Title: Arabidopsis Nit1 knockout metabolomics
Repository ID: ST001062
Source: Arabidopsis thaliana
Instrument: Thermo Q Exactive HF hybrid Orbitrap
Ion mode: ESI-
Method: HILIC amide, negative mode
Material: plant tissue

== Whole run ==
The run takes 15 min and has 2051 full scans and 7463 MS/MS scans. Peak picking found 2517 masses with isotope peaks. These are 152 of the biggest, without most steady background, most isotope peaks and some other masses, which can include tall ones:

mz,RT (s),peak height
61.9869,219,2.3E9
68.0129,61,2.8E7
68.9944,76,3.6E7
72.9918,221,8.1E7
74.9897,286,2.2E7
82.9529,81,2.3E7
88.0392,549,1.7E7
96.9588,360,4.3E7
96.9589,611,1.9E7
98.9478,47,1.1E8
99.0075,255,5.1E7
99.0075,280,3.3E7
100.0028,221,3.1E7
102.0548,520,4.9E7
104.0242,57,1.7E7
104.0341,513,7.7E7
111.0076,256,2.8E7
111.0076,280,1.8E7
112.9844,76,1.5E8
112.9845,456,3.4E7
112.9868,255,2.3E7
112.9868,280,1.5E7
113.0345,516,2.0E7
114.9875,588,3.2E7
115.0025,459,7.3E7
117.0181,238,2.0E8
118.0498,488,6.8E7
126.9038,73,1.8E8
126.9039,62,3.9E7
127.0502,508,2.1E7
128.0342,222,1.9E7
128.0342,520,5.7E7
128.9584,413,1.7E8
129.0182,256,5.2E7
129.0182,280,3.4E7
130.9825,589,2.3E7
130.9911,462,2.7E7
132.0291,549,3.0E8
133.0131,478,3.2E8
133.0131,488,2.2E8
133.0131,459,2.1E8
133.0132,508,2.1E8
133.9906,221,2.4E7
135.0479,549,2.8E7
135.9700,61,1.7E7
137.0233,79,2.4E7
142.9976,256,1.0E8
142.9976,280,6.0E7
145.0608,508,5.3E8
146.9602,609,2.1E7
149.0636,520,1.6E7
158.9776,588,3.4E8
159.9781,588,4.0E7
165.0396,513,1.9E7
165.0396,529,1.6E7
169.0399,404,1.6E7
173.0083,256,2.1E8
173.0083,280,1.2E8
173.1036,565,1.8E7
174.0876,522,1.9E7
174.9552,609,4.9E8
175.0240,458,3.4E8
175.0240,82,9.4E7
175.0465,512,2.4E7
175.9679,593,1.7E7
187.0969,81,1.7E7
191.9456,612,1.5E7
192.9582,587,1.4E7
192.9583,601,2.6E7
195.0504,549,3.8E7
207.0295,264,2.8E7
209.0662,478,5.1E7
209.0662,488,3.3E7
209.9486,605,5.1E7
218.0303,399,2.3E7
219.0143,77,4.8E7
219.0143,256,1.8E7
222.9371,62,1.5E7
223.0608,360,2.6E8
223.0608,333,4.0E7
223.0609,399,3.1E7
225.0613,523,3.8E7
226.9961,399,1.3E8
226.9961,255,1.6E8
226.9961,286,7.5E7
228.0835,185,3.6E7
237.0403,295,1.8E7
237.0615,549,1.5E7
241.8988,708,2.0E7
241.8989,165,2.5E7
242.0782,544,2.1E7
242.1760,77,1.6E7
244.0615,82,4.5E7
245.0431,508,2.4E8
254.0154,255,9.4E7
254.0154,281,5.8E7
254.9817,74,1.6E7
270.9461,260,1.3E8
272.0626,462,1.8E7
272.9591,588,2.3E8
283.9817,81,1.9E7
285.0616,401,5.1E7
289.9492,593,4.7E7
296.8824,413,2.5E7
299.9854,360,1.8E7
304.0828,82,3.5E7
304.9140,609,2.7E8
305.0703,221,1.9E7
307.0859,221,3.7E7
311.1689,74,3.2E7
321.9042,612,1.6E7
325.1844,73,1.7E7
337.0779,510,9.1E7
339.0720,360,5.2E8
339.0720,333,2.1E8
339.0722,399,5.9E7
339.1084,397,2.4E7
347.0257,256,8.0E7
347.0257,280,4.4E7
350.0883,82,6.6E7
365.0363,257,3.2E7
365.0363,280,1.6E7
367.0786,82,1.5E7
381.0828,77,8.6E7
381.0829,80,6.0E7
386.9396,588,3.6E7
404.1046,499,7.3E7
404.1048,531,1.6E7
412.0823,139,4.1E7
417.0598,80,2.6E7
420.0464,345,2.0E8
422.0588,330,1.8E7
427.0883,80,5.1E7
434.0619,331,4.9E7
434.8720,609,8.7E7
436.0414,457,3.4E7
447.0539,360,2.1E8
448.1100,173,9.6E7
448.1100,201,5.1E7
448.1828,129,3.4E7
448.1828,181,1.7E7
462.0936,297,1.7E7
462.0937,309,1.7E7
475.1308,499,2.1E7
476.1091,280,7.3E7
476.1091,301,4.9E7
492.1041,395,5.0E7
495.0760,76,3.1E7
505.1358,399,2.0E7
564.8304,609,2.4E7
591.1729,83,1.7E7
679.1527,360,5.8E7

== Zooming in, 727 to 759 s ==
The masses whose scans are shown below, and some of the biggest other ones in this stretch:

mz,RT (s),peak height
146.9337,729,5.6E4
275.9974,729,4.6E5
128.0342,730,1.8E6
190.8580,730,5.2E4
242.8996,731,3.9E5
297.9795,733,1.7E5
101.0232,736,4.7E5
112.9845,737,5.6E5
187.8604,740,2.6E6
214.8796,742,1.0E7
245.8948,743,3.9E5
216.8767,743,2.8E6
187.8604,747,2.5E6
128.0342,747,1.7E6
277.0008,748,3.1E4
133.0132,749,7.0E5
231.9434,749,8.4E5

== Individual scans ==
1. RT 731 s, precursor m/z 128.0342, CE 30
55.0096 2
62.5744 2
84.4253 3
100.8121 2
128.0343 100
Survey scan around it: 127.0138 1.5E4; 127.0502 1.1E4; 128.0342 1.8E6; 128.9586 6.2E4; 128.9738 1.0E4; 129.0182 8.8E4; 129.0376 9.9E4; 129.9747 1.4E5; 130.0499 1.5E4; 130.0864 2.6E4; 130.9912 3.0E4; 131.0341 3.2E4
Best ion formula, uncertain: C5H6NO3-. This scan alone may not settle the call.

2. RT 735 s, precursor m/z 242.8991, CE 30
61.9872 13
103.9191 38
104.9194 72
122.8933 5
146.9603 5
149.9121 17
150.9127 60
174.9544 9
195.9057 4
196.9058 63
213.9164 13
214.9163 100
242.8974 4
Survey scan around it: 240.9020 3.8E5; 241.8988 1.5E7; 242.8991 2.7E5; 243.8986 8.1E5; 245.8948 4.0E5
Likely inorganic or metal-containing ion.

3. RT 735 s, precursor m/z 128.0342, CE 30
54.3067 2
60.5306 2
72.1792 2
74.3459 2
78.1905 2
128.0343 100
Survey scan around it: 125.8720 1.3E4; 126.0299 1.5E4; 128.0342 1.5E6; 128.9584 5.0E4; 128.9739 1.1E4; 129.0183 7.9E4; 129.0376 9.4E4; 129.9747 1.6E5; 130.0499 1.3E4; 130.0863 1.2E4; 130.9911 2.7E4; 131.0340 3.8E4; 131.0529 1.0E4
Best ion formula, uncertain: C5H6NO3-. This scan alone may not settle the call.

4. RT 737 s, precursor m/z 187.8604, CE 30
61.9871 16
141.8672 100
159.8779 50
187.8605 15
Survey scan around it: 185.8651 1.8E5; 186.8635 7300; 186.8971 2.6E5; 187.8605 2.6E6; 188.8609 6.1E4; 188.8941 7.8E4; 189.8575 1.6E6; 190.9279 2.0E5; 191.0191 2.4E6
Likely inorganic or metal-containing ion.

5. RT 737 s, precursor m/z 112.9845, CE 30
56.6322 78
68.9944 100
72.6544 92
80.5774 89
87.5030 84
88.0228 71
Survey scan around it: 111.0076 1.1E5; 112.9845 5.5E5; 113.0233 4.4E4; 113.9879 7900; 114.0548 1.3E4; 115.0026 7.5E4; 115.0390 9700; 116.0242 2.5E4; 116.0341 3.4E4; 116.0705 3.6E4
Best ion formula, uncertain: C2F3O2-. This scan alone may not settle the call. Much of the strong signal is not assigned to this ion.

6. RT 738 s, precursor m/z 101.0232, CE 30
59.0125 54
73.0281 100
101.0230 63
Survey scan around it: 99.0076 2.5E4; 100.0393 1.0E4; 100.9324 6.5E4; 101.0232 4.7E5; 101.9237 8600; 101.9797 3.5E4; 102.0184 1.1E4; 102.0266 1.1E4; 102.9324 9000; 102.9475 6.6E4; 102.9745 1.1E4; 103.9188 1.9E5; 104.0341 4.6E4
Composition C4H5O3-; not identified further.
Assigned peaks: 101.0230 = C4H5O3- precursor; 73.0281 = C3H5O2- loss of CO; 59.0125 = C2H3O2- loss of C2H2O

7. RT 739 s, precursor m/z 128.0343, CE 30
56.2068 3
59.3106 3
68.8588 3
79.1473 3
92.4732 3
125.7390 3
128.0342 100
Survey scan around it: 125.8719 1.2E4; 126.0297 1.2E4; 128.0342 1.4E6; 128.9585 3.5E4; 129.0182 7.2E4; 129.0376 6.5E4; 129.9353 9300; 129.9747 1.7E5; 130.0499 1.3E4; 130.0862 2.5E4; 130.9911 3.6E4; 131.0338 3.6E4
Best ion formula, uncertain: C5H6NO3-. This scan alone may not settle the call.

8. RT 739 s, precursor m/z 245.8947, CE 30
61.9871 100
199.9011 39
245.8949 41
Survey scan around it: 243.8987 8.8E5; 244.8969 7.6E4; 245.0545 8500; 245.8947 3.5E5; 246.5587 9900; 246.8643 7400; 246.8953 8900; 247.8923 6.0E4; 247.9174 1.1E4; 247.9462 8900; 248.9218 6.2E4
Likely inorganic or metal-containing ion. This scan alone may not settle the call.

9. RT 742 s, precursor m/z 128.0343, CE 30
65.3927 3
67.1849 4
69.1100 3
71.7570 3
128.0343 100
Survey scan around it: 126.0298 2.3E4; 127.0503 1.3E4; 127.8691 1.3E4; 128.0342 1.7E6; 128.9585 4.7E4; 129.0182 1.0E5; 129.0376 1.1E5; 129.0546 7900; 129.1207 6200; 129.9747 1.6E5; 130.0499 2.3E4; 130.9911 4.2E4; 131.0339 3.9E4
Best ion formula, uncertain: C5H6NO3-. This scan alone may not settle the call.

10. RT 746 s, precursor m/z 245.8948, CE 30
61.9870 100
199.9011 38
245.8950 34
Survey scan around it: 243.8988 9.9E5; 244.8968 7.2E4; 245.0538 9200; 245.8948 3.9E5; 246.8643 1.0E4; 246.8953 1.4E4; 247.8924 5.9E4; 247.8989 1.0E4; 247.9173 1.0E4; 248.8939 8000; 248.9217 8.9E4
Likely inorganic or metal-containing ion.

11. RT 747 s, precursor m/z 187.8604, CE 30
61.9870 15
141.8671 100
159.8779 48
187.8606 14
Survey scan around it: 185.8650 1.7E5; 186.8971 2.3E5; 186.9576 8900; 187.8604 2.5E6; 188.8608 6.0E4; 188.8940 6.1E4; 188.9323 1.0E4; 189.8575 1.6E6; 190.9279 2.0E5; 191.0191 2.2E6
Likely inorganic or metal-containing ion.

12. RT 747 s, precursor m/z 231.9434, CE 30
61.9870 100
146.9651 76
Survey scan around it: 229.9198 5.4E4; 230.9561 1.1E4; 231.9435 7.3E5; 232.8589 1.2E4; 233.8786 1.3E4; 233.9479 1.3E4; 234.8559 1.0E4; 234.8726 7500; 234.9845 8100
Probably not a sample metabolite as such: salt cluster ion, N3O9Na2-.

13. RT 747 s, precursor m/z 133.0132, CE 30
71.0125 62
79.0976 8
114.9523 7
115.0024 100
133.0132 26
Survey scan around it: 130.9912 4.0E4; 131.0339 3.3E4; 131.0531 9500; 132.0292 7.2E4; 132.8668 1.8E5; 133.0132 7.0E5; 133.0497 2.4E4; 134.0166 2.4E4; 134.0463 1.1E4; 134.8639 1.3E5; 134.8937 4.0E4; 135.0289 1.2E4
Best ion formula, uncertain: C4H5O5-.
Assigned peaks: 133.0132 = C4H5O5- precursor; 115.0024 = C4H3O4- loss of H2O; 71.0125 = C3H3O2- loss of CH2O3

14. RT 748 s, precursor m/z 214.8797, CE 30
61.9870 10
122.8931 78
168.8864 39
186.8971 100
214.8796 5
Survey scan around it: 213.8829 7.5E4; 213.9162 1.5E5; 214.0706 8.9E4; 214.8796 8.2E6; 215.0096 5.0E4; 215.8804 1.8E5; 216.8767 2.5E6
Likely inorganic or metal-containing ion.

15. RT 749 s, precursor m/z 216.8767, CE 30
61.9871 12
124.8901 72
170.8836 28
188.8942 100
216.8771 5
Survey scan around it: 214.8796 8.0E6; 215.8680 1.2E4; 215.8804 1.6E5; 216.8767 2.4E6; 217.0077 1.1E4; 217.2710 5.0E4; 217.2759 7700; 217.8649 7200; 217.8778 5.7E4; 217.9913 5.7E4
Likely inorganic or metal-containing ion.

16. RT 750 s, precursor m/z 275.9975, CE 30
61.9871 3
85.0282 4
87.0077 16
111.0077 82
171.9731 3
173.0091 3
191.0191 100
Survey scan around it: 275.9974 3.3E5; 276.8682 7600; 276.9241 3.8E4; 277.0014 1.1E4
Low-mass fragments fit 111.0077 C5H3O3-, 87.0077 C3H3O3-. Formula: undetermined. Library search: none.

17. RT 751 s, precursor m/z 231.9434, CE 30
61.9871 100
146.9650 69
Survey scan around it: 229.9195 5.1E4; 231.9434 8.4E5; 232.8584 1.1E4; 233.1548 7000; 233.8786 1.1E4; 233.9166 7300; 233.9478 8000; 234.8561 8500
Likely inorganic or metal-containing ion.

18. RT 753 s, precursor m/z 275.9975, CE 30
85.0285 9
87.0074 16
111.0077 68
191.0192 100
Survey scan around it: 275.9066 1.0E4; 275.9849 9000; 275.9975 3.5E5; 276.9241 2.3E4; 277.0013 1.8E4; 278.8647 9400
Low-mass fragments fit 111.0077 C5H3O3-, 87.0074 C3H3O3-. Formula: undetermined. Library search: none.

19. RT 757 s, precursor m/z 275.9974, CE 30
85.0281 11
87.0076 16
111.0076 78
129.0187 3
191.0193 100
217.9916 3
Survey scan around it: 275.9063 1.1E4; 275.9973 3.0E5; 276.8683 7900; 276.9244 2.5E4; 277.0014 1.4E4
Low-mass fragments fit 111.0076 C5H3O3-, 87.0076 C3H3O3-. Formula: undetermined. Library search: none.

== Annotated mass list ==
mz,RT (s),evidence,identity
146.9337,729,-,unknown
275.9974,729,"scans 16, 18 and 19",unknown
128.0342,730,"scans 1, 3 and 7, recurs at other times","tentatively C5H6NO3- (perhaps background, or a peak's tail)"
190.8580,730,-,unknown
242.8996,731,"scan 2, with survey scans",probably an isotope peak of 240.9020
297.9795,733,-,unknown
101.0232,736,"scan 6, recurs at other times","C4H5O3- (perhaps background, or a peak's tail)"
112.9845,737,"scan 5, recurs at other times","tentatively C2F3O2- (the spectrum may be mixed) (perhaps background, or a peak's tail)"
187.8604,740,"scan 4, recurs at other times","probably an inorganic or metal-containing ion (perhaps background, or a peak's tail)"
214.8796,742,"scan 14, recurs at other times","probably an inorganic or metal-containing ion (perhaps background, or a peak's tail)"
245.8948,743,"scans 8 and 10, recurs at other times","probably an inorganic or metal-containing ion (perhaps background, or a peak's tail)"
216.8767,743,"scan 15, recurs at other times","probably an inorganic or metal-containing ion (perhaps background, or a peak's tail)"
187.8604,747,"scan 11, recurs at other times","probably an inorganic or metal-containing ion (perhaps background, or a peak's tail)"
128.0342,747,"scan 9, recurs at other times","tentatively C5H6NO3- (perhaps background, or a peak's tail)"
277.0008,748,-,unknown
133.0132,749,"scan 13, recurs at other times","tentatively C4H5O5- (perhaps background, or a peak's tail)"
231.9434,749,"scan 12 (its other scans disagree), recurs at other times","probably a salt cluster ion (perhaps background, or a peak's tail)"